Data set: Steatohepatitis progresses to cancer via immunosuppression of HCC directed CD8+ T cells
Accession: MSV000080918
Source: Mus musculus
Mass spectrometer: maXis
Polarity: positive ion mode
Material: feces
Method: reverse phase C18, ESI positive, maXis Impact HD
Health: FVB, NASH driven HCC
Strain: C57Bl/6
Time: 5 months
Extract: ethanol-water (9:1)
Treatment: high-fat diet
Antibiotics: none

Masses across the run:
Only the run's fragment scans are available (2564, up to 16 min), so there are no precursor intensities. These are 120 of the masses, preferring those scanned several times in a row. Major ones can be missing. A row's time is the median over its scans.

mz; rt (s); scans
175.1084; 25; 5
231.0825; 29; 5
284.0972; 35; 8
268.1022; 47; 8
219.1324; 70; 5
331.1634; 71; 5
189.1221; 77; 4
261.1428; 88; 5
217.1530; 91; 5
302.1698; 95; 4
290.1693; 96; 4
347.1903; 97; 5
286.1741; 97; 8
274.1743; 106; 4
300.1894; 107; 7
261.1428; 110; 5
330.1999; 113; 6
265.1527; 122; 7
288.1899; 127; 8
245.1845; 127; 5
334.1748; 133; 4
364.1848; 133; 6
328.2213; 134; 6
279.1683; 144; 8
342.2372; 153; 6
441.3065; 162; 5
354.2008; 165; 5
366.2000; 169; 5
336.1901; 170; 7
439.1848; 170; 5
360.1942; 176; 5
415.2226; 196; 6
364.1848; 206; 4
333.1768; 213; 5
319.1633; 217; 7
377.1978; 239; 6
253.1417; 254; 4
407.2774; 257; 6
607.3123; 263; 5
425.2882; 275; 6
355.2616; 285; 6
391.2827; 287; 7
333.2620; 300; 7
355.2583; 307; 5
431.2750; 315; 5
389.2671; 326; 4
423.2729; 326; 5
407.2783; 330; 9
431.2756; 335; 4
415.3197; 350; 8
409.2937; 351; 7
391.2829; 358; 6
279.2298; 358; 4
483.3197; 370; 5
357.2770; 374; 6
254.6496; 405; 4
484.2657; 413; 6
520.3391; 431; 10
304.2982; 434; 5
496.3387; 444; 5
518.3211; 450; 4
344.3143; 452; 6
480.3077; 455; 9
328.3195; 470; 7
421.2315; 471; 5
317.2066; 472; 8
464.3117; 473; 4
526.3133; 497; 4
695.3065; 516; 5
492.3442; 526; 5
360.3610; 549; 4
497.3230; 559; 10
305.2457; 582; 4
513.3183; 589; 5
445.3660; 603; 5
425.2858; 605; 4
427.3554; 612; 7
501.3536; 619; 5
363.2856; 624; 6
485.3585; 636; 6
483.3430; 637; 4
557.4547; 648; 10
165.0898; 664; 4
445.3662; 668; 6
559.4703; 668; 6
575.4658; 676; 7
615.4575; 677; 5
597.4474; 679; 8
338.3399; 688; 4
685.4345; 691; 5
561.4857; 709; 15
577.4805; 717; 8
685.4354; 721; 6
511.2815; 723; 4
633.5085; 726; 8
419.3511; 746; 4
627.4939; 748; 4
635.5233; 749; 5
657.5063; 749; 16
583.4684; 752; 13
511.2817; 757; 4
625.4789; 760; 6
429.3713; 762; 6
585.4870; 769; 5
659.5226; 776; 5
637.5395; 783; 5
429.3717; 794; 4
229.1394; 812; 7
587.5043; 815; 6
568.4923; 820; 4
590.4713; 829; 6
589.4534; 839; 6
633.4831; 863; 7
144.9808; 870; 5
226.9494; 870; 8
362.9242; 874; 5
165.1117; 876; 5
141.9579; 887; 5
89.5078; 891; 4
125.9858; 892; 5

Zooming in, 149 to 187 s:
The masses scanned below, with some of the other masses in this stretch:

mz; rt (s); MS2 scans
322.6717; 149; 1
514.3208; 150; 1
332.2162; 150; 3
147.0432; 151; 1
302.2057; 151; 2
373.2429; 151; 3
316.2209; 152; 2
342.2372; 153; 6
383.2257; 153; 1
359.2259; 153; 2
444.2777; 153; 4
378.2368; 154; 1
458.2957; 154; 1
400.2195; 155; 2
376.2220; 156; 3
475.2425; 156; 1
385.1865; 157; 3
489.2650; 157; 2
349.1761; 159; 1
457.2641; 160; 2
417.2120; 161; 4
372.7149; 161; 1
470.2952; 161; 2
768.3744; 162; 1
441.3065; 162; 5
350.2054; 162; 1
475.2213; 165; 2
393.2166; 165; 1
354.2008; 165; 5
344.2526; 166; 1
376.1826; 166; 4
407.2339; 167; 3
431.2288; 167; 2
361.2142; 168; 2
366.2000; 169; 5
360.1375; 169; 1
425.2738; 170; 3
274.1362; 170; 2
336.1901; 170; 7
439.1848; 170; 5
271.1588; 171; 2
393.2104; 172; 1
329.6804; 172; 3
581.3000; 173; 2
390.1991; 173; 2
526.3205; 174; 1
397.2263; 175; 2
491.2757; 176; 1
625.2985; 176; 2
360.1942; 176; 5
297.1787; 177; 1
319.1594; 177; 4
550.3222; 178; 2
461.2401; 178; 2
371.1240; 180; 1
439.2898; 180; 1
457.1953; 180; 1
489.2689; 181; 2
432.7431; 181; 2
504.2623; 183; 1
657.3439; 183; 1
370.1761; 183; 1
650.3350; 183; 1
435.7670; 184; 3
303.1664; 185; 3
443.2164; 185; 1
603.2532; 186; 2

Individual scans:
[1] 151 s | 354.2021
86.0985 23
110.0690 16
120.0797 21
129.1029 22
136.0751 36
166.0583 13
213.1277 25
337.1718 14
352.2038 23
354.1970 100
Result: Ion formula probably C15H29N3NaO5+. Another ion of the same compound would help confirm this. Confidence 0.61.
Peaks: m/z 110.0690 C3H9N3Na+; m/z 120.0797 C8H10N+; m/z 129.1029 C6H13N2O+; m/z 136.0751 C8H10NO+; m/z 166.0583 C5H9N3NaO2+ (loss of C10H20O3); m/z 337.1718 C15H26N2NaO5+ (loss of NH3); m/z 354.1970 C15H29N3NaO5+ (precursor)

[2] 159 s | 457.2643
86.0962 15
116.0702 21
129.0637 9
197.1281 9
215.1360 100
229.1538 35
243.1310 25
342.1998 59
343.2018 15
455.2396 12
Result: Ion formula probably C21H37N4O7+. This scan alone may not settle the call. Confidence 0.72.
Peaks: m/z 86.0962 C5H12N+; m/z 116.0702 C5H10NO2+; m/z 129.0637 C5H9N2O2+; m/z 197.1281 C10H17N2O2+; m/z 215.1360 C10H19N2O3+; m/z 229.1538 C11H21N2O3+; m/z 243.1310 C11H19N2O4+; m/z 342.1998 C16H28N3O5+ (loss of C5H9NO2)

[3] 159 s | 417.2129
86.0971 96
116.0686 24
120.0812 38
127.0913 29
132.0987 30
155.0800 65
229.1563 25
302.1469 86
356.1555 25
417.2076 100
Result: Ion formula probably C21H29N4O5+. This scan alone may not settle the call. Confidence 0.73.
Peaks: m/z 86.0971 C5H12N+; m/z 120.0812 C8H10N+; m/z 155.0800 C7H11N2O2+; m/z 229.1563 C16H21O+ (loss of C5H8N4O4); m/z 302.1469 C16H20N3O3+ (loss of C5H9NO2); m/z 356.1555 C19H22N3O4+ (loss of C2H7NO); m/z 417.2076 C21H29N4O5+ (precursor)
Possible structures for C21H28N4O5 [M+H]+ (probability): NC(Cc1ccccc1)C(=O)N1CCCC1C(=O)NCC(=O)N1CCCC1C(=O)O (19%); O=C(O)CNC(=O)C1CCCN1C(=O)C(Cc1ccccc1)NC(=O)C1CCCN1 (5%); other (76%)

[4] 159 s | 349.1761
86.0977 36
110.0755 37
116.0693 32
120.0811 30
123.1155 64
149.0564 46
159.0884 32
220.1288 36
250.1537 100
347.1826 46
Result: Low-mass fragments fit 120.0811 C8H10N+, 116.0693 C5H10NO2+. Often a marker: 120.0811 (phenylalanine immonium); isomers are possible. No formula scored well. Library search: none.

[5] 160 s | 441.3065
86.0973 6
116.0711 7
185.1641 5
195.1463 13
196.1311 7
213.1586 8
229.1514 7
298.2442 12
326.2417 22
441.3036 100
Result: Ion formula probably C22H41N4O5+. Confidence 0.65.
Peaks: m/z 86.0973 C5H12N+; m/z 116.0711 C5H10NO2+; m/z 185.1641 C10H21N2O+; m/z 195.1463 C11H19N2O+; m/z 196.1311 C11H18NO2+; m/z 213.1586 C11H21N2O2+; m/z 229.1514 C11H21N2O3+; m/z 326.2417 C17H32N3O3+ (loss of C5H9NO2); m/z 441.3036 C22H41N4O5+ (precursor)

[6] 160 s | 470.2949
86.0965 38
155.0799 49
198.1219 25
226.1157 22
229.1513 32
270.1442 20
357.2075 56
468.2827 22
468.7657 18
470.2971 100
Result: Ion formula probably C22H40N5O6+. The call may need more than this one scan. Confidence 0.67.
Peaks: m/z 86.0965 C5H12N+; m/z 155.0799 C7H11N2O2+; m/z 198.1219 C9H16N3O2+; m/z 226.1157 C10H16N3O3+; m/z 270.1442 C12H20N3O4+; m/z 470.2971 C22H40N5O6+ (precursor)

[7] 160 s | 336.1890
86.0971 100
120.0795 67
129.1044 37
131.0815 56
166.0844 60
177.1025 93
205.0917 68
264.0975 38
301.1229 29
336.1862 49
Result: Ion C17H26N3O4+, likely [M+H]+ of C17H25N3O4; structure open. This scan alone may not settle the call. Confidence 0.75.
Peaks: m/z 86.0971 C5H12N+; m/z 120.0795 C8H10N+; m/z 131.0815 C5H11N2O2+; m/z 166.0844 C9H12NO2+ (loss of C8H14N2O2); m/z 177.1025 C10H13N2O+ (loss of C7H13NO3); m/z 264.0975 C12H14N3O4+ (loss of C5H12); m/z 336.1862 C17H26N3O4+ (precursor)
Possible structures for C17H25N3O4 [M+H]+ (probability): Leu-Gly-Phe, CC(C)CC(N)C(=O)NCC(=O)NC(Cc1ccccc1)C(=O)O (15%); Ile-Gly-Phe, CCC(C)C(N)C(=O)NCC(=O)NC(Cc1ccccc1)C(=O)O (10%); Gly-Leu-Phe, CC(C)CC(NC(=O)CN)C(=O)NC(Cc1ccccc1)C(=O)O (9%); other (66%)

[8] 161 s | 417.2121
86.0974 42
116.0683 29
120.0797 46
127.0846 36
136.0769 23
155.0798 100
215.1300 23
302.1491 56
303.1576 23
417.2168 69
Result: Low-mass fragments fit 86.0974 C5H12N+. Often a marker: 86.0974 (leucine or isoleucine immonium); isomers are possible. No formula scored well. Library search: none.

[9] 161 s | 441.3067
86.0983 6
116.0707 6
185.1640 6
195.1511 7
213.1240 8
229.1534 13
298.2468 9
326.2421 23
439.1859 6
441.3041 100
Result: Ion formula probably C22H41N4O5+. Confidence 0.65.
Peaks: m/z 116.0707 C5H10NO2+; m/z 185.1640 C10H21N2O+; m/z 229.1534 C11H21N2O3+; m/z 298.2468 C16H32N3O2+ (loss of C6H9NO3); m/z 326.2421 C17H32N3O3+ (loss of C5H9NO2); m/z 441.3041 C22H41N4O5+ (precursor)

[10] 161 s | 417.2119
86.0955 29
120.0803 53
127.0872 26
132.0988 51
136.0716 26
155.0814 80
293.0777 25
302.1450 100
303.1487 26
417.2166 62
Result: Low-mass fragments fit 127.0872 C6H11N2O+, 120.0803 C8H10N+, 86.0955 C5H12N+. Often a marker: 120.0803 (phenylalanine immonium), 86.0955 (leucine or isoleucine immonium); isomers are possible. Formula candidates: C19H34N2O6P+ 0.38. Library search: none.

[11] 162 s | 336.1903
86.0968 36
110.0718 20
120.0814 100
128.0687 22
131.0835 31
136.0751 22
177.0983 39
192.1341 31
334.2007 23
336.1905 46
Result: Ion C17H26N3O4+, likely [M+H]+ of C17H25N3O4; structure open. This scan alone may not settle the call. Confidence 0.77.
Peaks: m/z 86.0968 C5H12N+; m/z 120.0814 C8H10N+; m/z 128.0687 C6H10NO2+; m/z 131.0835 C10H11+; m/z 136.0751 C8H10NO+; m/z 192.1341 C7H18N3O3+ (loss of C10H8O); m/z 336.1905 C17H26N3O4+ (precursor)
Possible structures for C17H25N3O4 [M+H]+ (probability): Phe-Gly-Leu, CC(C)CC(NC(=O)CNC(=O)C(N)Cc1ccccc1)C(=O)O (11%); Gly-Phe-Leu, CC(C)CC(NC(=O)C(Cc1ccccc1)NC(=O)CN)C(=O)O (4%); Phe-Gly-Ile, CCC(C)C(NC(=O)CNC(=O)C(N)Cc1ccccc1)C(=O)O (3%); Leu-Gly-Phe, CC(C)CC(N)C(=O)NCC(=O)NC(Cc1ccccc1)C(=O)O (3%); other (79%)

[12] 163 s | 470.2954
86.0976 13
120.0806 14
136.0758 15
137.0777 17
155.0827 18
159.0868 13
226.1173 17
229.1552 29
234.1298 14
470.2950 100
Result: Ion formula probably C22H40N5O6+. Another ion of the same compound would help confirm this. Confidence 0.50.
Peaks: m/z 120.0806 C8H10N+; m/z 136.0758 C8H10NO+; m/z 159.0868 C5H11N4O2+; m/z 226.1173 C10H16N3O3+; m/z 229.1552 C11H21N2O3+; m/z 470.2950 C22H40N5O6+ (precursor)

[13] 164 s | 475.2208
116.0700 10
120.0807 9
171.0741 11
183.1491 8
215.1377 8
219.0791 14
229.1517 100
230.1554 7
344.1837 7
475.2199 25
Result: Ion C20H35N4O7S+, likely [M+H]+ of C20H34N4O7S; structure open. Confidence 0.92.
Peaks: m/z 116.0700 C5H10NO2+; m/z 120.0807 C8H10N+; m/z 171.0741 C7H11N2O3+; m/z 183.1491 C10H19N2O+; m/z 215.1377 C10H19N2O3+; m/z 229.1517 C11H21N2O3+; m/z 344.1837 C12H30N3O6S+ (loss of C8H5NO); m/z 475.2199 C20H35N4O7S+ (precursor)
Possible structures for C20H34N4O7S [M+H]+ (probability): CCC(C)C(NC(=O)C1CCCN1C(=O)C(CCSC)NC(=O)C(N)CC(=O)O)C(=O)O (in silico) (9%); CSCCC(NC(=O)C(N)CC(=O)O)C(=O)N1CCCC1C(=O)NC(CC(C)C)C(=O)O (in silico) (4%); other (87%)

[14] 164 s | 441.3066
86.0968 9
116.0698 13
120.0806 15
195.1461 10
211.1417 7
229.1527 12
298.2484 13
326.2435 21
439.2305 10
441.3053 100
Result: Ion C22H41N4O5+, likely [M+H]+ of C22H40N4O5; structure open. This scan alone may not settle the call. Confidence 0.88.
Peaks: m/z 86.0968 C5H12N+; m/z 116.0698 C5H10NO2+; m/z 120.0806 C8H10N+; m/z 211.1417 C11H19N2O2+; m/z 229.1527 C11H21N2O3+; m/z 298.2484 C16H32N3O2+ (loss of C6H9NO3); m/z 326.2435 C17H32N3O3+ (loss of C5H9NO2); m/z 441.3053 C22H41N4O5+ (precursor)

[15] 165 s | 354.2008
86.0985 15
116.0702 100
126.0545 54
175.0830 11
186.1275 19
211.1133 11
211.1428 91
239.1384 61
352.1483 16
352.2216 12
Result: Ion formula probably C17H28N3O5+. Confidence 0.57.
Peaks: m/z 116.0702 C5H10NO2+; m/z 126.0545 C6H8NO2+; m/z 186.1275 C13H16N+ (loss of C4H12N2O5); m/z 211.1428 C11H19N2O2+ (loss of C6H9NO3); m/z 239.1384 C12H19N2O3+ (loss of C5H9NO2)

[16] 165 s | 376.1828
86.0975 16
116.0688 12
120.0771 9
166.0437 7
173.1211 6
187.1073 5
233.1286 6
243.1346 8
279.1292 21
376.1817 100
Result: Ion formula probably C19H26N3O5+. This scan alone may not settle the call.

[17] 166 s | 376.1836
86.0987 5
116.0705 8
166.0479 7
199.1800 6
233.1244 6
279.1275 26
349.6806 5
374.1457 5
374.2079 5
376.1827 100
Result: Ion formula probably C19H26N3O5+. This scan alone may not settle the call.

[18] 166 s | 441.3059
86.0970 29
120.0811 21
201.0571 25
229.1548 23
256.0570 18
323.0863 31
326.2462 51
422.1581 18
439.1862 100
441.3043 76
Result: Ion C22H41N4O5+, likely [M+H]+ of C22H40N4O5; structure open.

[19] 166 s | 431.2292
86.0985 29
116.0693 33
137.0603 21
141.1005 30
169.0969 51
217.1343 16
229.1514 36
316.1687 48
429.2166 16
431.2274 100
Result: Ion formula probably C22H31N4O5+. This scan alone may not settle the call. Confidence 0.83.
Peaks: m/z 116.0693 C5H10NO2+; m/z 137.0603 C8H9O2+; m/z 141.1005 C7H13N2O+; m/z 169.0969 C8H13N2O2+; m/z 229.1514 C11H21N2O3+; m/z 431.2274 C22H31N4O5+ (precursor)

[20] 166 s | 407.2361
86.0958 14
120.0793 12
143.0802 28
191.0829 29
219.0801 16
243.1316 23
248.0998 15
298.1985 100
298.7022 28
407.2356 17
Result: Low-mass fragments fit 86.0958 C5H12N+. Formula candidates: C18H35N2O8+ 0.09. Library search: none.

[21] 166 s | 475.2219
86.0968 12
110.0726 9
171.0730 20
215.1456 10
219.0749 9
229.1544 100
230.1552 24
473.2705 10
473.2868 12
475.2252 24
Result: Ion C20H35N4O7S+, likely [M+H]+ of C20H34N4O7S; structure open. This scan alone may not settle the call. Confidence 0.93.
Peaks: m/z 86.0968 C5H12N+; m/z 215.1456 C12H23OS+; m/z 219.0749 C11H11N2O3+; m/z 229.1544 C11H21N2O3+
Possible structures for C20H34N4O7S [M+H]+ (probability): CCC(C)C(NC(=O)C1CCCN1C(=O)C(CCSC)NC(=O)C(N)CC(=O)O)C(=O)O (in silico) (8%); CSCCC(NC(=O)C(N)CC(=O)O)C(=O)N1CCCC1C(=O)NC(CC(C)C)C(=O)O (in silico) (3%); other (89%)

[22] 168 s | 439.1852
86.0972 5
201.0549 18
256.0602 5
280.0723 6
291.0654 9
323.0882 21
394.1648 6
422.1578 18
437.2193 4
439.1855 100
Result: Ion formula probably C24H27N2O6+. Confidence 0.56.
Peaks: m/z 86.0972 C5H12N+; m/z 201.0549 C12H9O3+; m/z 256.0602 C14H10NO4+ (loss of C10H17NO2); m/z 291.0654 C18H11O4+ (loss of C6H16N2O2); m/z 323.0882 C19H15O5+ (loss of C5H12N2O); m/z 394.1648 C23H24NO5+ (loss of CH3NO); m/z 422.1578 C24H24NO6+ (loss of NH3); m/z 439.1855 C24H27N2O6+ (precursor)

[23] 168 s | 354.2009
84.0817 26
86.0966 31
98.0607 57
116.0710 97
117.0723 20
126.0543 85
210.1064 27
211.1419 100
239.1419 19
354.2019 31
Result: Ion formula probably C17H28N3O5+. This scan alone may not settle the call. Confidence 0.80.
Peaks: m/z 84.0817 C5H10N+; m/z 86.0966 C5H12N+; m/z 98.0607 C5H8NO+; m/z 116.0710 C5H10NO2+; m/z 126.0543 C6H8NO2+; m/z 210.1064 C6H16N3O5+ (loss of C11H12); m/z 211.1419 C11H19N2O2+ (loss of C6H9NO3); m/z 354.2019 C17H28N3O5+ (precursor)

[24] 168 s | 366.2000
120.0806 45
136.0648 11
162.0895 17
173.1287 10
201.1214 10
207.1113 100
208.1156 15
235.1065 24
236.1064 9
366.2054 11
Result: Ion C18H28N3O5+, likely [M+H]+ of C18H27N3O5; structure open. Confidence 0.81.
Peaks: m/z 120.0806 C8H10N+; m/z 162.0895 C10H12NO+; m/z 173.1287 C8H17N2O2+ (loss of C10H11NO3); m/z 201.1214 C9H17N2O3+ (loss of C9H11NO2); m/z 207.1113 C11H15N2O2+ (loss of C7H13NO3); m/z 235.1065 C12H15N2O3+ (loss of C6H13NO2); m/z 236.1064 C16H14NO+
Possible structures for C18H27N3O5 [M+H]+ (probability): Ser-Phe-Ile, CCC(C)C(NC(=O)C(Cc1ccccc1)NC(=O)C(N)CO)C(=O)O (19%); Ser-Phe-Leu, CC(C)CC(NC(=O)C(Cc1ccccc1)NC(=O)C(N)CO)C(=O)O (13%); Phe-Ser-Ile, CCC(C)C(NC(=O)C(CO)NC(=O)C(N)Cc1ccccc1)C(=O)O (11%); Leu-Ser-Phe, CC(C)CC(N)C(=O)NC(CO)C(=O)NC(Cc1ccccc1)C(=O)O (7%); Ala-Tyr-Leu, CC(C)CC(NC(=O)C(Cc1ccc(O)cc1)NC(=O)C(C)N)C(=O)O (6%); other (44%)

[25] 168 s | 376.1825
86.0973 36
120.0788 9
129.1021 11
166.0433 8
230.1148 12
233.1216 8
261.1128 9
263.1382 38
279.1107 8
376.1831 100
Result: Ion formula probably C19H26N3O5+. This scan alone may not settle the call. Confidence 0.73.
Peaks: m/z 86.0973 C5H12N+; m/z 120.0788 C8H10N+; m/z 129.1021 C6H13N2O+; m/z 230.1148 C14H16NO2+ (loss of C5H10N2O3); m/z 263.1382 C14H19N2O3+ (loss of C5H7NO2); m/z 279.1107 C17H15N2O2+; m/z 376.1831 C19H26N3O5+ (precursor)

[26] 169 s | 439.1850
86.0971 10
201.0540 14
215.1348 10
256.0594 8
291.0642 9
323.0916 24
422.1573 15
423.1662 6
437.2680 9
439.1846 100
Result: The ion is C24H27N2O6+. This scan alone may not settle the call. Confidence 0.93.
Peaks: m/z 86.0971 C5H12N+; m/z 201.0540 C12H9O3+; m/z 256.0594 C14H10NO4+ (loss of C10H17NO2); m/z 291.0642 C18H11O4+ (loss of C6H16N2O2); m/z 323.0916 C19H15O5+ (loss of C5H12N2O); m/z 422.1573 C24H24NO6+ (loss of NH3); m/z 439.1846 C24H27N2O6+ (precursor)

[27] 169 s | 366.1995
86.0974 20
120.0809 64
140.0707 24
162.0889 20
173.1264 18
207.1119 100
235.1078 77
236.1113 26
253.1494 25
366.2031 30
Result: [M+H]+ of C18H27N3O5; a weak lead is Ser-Phe-Leu, CC(C)CC(NC(=O)C(Cc1ccccc1)NC(=O)C(N)CO)C(=O)O or something close to it. Confidence 0.52.
Peaks: m/z 120.0809 C8H10N+; m/z 140.0707 C7H10NO2+; m/z 173.1264 C8H17N2O2+ (loss of C10H11NO3); m/z 207.1119 C11H15N2O2+ (loss of C7H13NO3); m/z 235.1078 C12H15N2O3+ (loss of C6H13NO2); m/z 366.2031 C18H28N3O5+ (precursor)
Possible structures for C18H27N3O5 [M+H]+ (probability): Ser-Phe-Leu, CC(C)CC(NC(=O)C(Cc1ccccc1)NC(=O)C(N)CO)C(=O)O (18%); Ser-Phe-Ile, CCC(C)C(NC(=O)C(Cc1ccccc1)NC(=O)C(N)CO)C(=O)O (13%); other (69%)

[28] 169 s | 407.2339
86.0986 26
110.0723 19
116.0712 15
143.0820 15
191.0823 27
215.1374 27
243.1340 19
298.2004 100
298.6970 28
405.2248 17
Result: Low-mass fragments fit 116.0712 C5H10NO2+. No formula scored well. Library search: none.

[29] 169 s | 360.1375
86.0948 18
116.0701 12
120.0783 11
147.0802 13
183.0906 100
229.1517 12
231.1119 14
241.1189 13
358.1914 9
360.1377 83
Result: Low-mass fragments fit 116.0701 C5H10NO2+, 86.0948 C5H12N+. Often a marker: 86.0948 (leucine or isoleucine immonium); isomers are possible. Formula candidates: C18H22N3O3S+ 0.21. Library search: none.

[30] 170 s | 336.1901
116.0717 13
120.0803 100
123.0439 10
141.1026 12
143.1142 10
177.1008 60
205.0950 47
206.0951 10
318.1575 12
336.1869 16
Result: Ion C17H26N3O4+, likely [M+H]+ of C17H25N3O4; structure open. Confidence 0.88.
Peaks: m/z 120.0803 C8H10N+; m/z 123.0439 C7H7O2+; m/z 141.1026 C7H13N2O+ (loss of C10H13NO3); m/z 177.1008 C10H13N2O+ (loss of C7H13NO3); m/z 205.0950 C11H13N2O2+ (loss of C6H13NO2); m/z 206.0951 C15H12N+; m/z 336.1869 C17H26N3O4+ (precursor)
Possible structures for C17H25N3O4 [M+H]+ (probability): Phe-Gly-Leu, CC(C)CC(NC(=O)CNC(=O)C(N)Cc1ccccc1)C(=O)O (21%); Gly-Phe-Leu, CC(C)CC(NC(=O)C(Cc1ccccc1)NC(=O)CN)C(=O)O (12%); Phe-Gly-Ile, CCC(C)C(NC(=O)CNC(=O)C(N)Cc1ccccc1)C(=O)O (5%); Gly-Phe-Ile, CCC(C)C(NC(=O)C(Cc1ccccc1)NC(=O)CN)C(=O)O (4%); other (58%)

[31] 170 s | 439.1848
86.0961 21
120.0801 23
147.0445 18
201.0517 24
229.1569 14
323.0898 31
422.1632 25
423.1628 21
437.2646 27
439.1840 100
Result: The ion is C24H27N2O6+. This scan alone may not settle the call. Confidence 0.93.
Peaks: m/z 86.0961 C5H12N+; m/z 120.0801 C8H10N+; m/z 147.0445 C9H7O2+; m/z 201.0517 C12H9O3+; m/z 229.1569 C16H21O+; m/z 323.0898 C19H15O5+ (loss of C5H12N2O); m/z 439.1840 C24H27N2O6+ (precursor)

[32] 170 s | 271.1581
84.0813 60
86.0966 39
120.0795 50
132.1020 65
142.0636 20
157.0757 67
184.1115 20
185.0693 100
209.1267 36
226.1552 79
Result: Low-mass fragments fit 86.0966 C5H12N+, 84.0813 C5H10N+. Often a marker: 86.0966 (leucine or isoleucine immonium), 84.0813 (lysine or pipecolate immonium); isomers are possible. No formula scored well. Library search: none.

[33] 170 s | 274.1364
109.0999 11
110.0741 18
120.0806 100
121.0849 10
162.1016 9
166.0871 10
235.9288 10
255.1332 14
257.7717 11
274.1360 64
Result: Low-mass fragments fit 120.0806 C8H10N+. Often a marker: 120.0806 (phenylalanine immonium); isomers are possible. No formula scored well. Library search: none.

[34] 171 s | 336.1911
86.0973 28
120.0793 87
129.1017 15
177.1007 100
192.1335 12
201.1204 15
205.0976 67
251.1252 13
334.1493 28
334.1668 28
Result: Ion C17H26N3O4+, likely [M+H]+ of C17H25N3O4; structure open. This scan alone may not settle the call. Confidence 0.76.
Peaks: m/z 86.0973 C5H12N+; m/z 120.0793 C8H10N+; m/z 129.1017 C6H13N2O+; m/z 177.1007 C10H13N2O+ (loss of C7H13NO3); m/z 192.1335 C7H18N3O3+ (loss of C10H8O); m/z 201.1204 C9H17N2O3+ (loss of C8H9NO); m/z 205.0976 C11H13N2O2+ (loss of C6H13NO2); m/z 251.1252 C14H19O4+ (loss of C3H7N3)
Possible structures for C17H25N3O4 [M+H]+ (probability): Gly-Phe-Leu, CC(C)CC(NC(=O)C(Cc1ccccc1)NC(=O)CN)C(=O)O (16%); Gly-Leu-Phe, CC(C)CC(NC(=O)CN)C(=O)NC(Cc1ccccc1)C(=O)O (12%); Gly-Phe-Ile, CCC(C)C(NC(=O)C(Cc1ccccc1)NC(=O)CN)C(=O)O (6%); Leu-Gly-Phe, CC(C)CC(N)C(=O)NCC(=O)NC(Cc1ccccc1)C(=O)O (4%); Phe-Gly-Leu, CC(C)CC(NC(=O)CNC(=O)C(N)Cc1ccccc1)C(=O)O (4%); other (58%)

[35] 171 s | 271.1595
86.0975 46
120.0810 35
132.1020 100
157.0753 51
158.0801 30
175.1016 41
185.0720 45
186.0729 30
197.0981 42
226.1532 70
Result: Low-mass fragments fit 120.0810 C8H10N+. Often a marker: 120.0810 (phenylalanine immonium); isomers are possible. No formula scored well. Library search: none.

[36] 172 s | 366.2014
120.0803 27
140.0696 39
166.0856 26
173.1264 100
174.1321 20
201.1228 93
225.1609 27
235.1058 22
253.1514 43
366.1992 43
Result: Ion C18H28N3O5+, likely [M+H]+ of C18H27N3O5; structure open. Confidence 0.96. Likely class: Polypeptides.
Peaks: m/z 120.0803 C8H10N+; m/z 140.0696 C7H10NO2+; m/z 166.0856 C9H12NO2+; m/z 173.1264 C8H17N2O2+ (loss of C10H11NO3); m/z 201.1228 C9H17N2O3+ (loss of C9H11NO2); m/z 225.1609 C17H21+ (loss of CH7N3O5); m/z 235.1058 C12H15N2O3+ (loss of C6H13NO2); m/z 253.1514 C13H21N2O3+ (loss of C5H7NO2); m/z 366.1992 C18H28N3O5+ (precursor)
Possible structures for C18H27N3O5 [M+H]+ (probability): Ser-Leu-Phe, CC(C)CC(NC(=O)C(N)CO)C(=O)NC(Cc1ccccc1)C(=O)O (8%); Ser-Ile-Phe, CCC(C)C(NC(=O)C(N)CO)C(=O)NC(Cc1ccccc1)C(=O)O (5%); other (87%)

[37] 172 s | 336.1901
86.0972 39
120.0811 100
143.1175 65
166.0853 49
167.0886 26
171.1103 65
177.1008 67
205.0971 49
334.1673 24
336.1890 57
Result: Ion formula probably C17H26N3O4+. Confidence 0.57.
Peaks: m/z 86.0972 C5H12N+; m/z 120.0811 C8H10N+; m/z 143.1175 C7H15N2O+ (loss of C10H11NO3); m/z 166.0853 C9H12NO2+ (loss of C8H14N2O2); m/z 171.1103 C8H15N2O2+ (loss of C9H11NO2); m/z 177.1008 C10H13N2O+ (loss of C7H13NO3); m/z 205.0971 C11H13N2O2+ (loss of C6H13NO2); m/z 336.1890 C17H26N3O4+ (precursor)
Possible structures for C17H25N3O4 [M+H]+ (probability): Gly-Leu-Phe, CC(C)CC(NC(=O)CN)C(=O)NC(Cc1ccccc1)C(=O)O (21%); Leu-Gly-Phe, CC(C)CC(N)C(=O)NCC(=O)NC(Cc1ccccc1)C(=O)O (10%); Ile-Gly-Phe, CCC(C)C(N)C(=O)NCC(=O)NC(Cc1ccccc1)C(=O)O (4%); Phe-Gly-Leu, CC(C)CC(NC(=O)CNC(=O)C(N)Cc1ccccc1)C(=O)O (4%); Gly-Phe-Leu, CC(C)CC(NC(=O)C(Cc1ccccc1)NC(=O)CN)C(=O)O (3%); other (58%)

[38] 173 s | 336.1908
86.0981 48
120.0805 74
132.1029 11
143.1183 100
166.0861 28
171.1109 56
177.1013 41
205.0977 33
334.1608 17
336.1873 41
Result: [M+H]+ of C17H25N3O4; a weak lead is Gly-Leu-Phe, CC(C)CC(NC(=O)CN)C(=O)NC(Cc1ccccc1)C(=O)O or something close to it. Confidence 0.51.
Peaks: m/z 120.0805 C8H10N+; m/z 143.1183 C7H15N2O+ (loss of C10H11NO3); m/z 166.0861 C9H12NO2+ (loss of C8H14N2O2); m/z 171.1109 C8H15N2O2+ (loss of C9H11NO2); m/z 177.1013 C10H13N2O+ (loss of C7H13NO3); m/z 205.0977 C11H13N2O2+ (loss of C6H13NO2); m/z 336.1873 C17H26N3O4+ (precursor)
Possible structures for C17H25N3O4 [M+H]+ (probability): Gly-Leu-Phe, CC(C)CC(NC(=O)CN)C(=O)NC(Cc1ccccc1)C(=O)O (28%); Gly-Phe-Leu, CC(C)CC(NC(=O)C(Cc1ccccc1)NC(=O)CN)C(=O)O (5%); Gly-Phe-Ile, CCC(C)C(NC(=O)C(Cc1ccccc1)NC(=O)CN)C(=O)O (5%); Gly-Ile-Phe, CCC(C)C(NC(=O)CN)C(=O)NC(Cc1ccccc1)C(=O)O (5%); other (57%)

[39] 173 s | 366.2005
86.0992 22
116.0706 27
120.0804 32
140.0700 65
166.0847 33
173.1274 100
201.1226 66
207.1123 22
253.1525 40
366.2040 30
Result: Ion C18H28N3O5+, likely [M+H]+ of C18H27N3O5; structure open. Confidence 0.95. Likely class: Polypeptides.
Peaks: m/z 116.0706 C5H10NO2+; m/z 120.0804 C8H10N+; m/z 140.0700 C7H10NO2+; m/z 166.0847 C9H12NO2+; m/z 173.1274 C8H17N2O2+ (loss of C10H11NO3); m/z 201.1226 C9H17N2O3+ (loss of C9H11NO2); m/z 207.1123 C11H15N2O2+ (loss of C7H13NO3); m/z 253.1525 C13H21N2O3+ (loss of C5H7NO2); m/z 366.2040 C18H28N3O5+ (precursor)
Possible structures for C18H27N3O5 [M+H]+ (probability): Ser-Leu-Phe, CC(C)CC(NC(=O)C(N)CO)C(=O)NC(Cc1ccccc1)C(=O)O (8%); Ser-Ile-Phe, CCC(C)C(NC(=O)C(N)CO)C(=O)NC(Cc1ccccc1)C(=O)O (5%); other (87%)

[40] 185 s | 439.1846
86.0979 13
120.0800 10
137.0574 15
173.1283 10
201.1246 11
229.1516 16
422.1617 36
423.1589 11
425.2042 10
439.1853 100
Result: Ion formula probably C24H27N2O6+. This scan alone may not settle the call.

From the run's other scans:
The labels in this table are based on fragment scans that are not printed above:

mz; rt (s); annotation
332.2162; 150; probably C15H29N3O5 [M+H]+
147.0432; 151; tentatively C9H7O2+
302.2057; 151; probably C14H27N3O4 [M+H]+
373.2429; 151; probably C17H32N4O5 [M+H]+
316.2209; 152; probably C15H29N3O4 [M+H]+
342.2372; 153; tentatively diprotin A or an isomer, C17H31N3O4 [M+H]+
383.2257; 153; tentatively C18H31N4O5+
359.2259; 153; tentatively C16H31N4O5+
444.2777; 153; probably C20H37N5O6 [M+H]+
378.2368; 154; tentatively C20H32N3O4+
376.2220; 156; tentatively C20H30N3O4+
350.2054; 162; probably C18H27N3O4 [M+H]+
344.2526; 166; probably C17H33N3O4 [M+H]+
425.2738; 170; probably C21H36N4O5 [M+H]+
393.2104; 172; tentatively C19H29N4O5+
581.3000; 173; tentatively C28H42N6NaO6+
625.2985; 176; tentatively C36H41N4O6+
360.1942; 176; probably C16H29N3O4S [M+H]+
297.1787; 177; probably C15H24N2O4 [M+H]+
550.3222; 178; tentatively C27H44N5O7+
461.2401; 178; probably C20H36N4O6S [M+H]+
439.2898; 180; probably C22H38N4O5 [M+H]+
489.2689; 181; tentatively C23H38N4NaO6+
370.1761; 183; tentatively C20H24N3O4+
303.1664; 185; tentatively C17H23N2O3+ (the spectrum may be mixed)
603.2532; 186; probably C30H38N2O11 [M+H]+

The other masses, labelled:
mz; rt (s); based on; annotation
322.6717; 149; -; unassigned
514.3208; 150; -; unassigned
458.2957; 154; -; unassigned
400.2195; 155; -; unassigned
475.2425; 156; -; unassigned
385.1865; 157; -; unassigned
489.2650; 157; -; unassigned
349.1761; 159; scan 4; unassigned
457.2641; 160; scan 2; tentatively C21H37N4O7+
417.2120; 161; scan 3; tentatively C21H29N4O5+
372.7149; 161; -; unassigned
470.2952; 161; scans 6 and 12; tentatively C22H40N5O6+
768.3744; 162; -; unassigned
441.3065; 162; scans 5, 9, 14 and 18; probably C22H40N4O5 [M+H]+
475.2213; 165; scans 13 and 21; probably C20H34N4O7S [M+H]+
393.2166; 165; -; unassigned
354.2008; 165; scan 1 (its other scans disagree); tentatively C15H29N3NaO5+
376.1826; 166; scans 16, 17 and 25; tentatively C19H26N3O5+
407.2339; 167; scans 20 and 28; unassigned
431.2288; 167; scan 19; tentatively C22H31N4O5+
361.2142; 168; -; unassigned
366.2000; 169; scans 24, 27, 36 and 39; tentatively Ser-Phe-Leu or an isomer, C18H27N3O5 [M+H]+
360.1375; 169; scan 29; unassigned
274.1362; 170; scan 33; unassigned
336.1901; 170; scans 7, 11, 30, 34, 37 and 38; tentatively Gly-Leu-Phe or an isomer, C17H25N3O4 [M+H]+
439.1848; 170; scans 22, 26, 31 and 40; tentatively C24H27N2O6+
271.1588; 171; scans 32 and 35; unassigned
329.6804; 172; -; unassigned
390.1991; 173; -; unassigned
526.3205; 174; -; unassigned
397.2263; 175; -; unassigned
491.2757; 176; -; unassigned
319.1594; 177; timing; probably [M+Na]+ of the molecule that gives 297.1787 (C15H24N2O4)
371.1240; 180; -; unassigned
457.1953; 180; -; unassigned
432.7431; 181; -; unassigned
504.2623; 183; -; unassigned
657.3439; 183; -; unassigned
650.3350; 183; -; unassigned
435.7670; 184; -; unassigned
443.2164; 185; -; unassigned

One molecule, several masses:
- At 177 s, 2 masses probably come from one molecule, C15H24N2O4: 297.1787 [M+H]+ and 319.1594 [M+Na]+.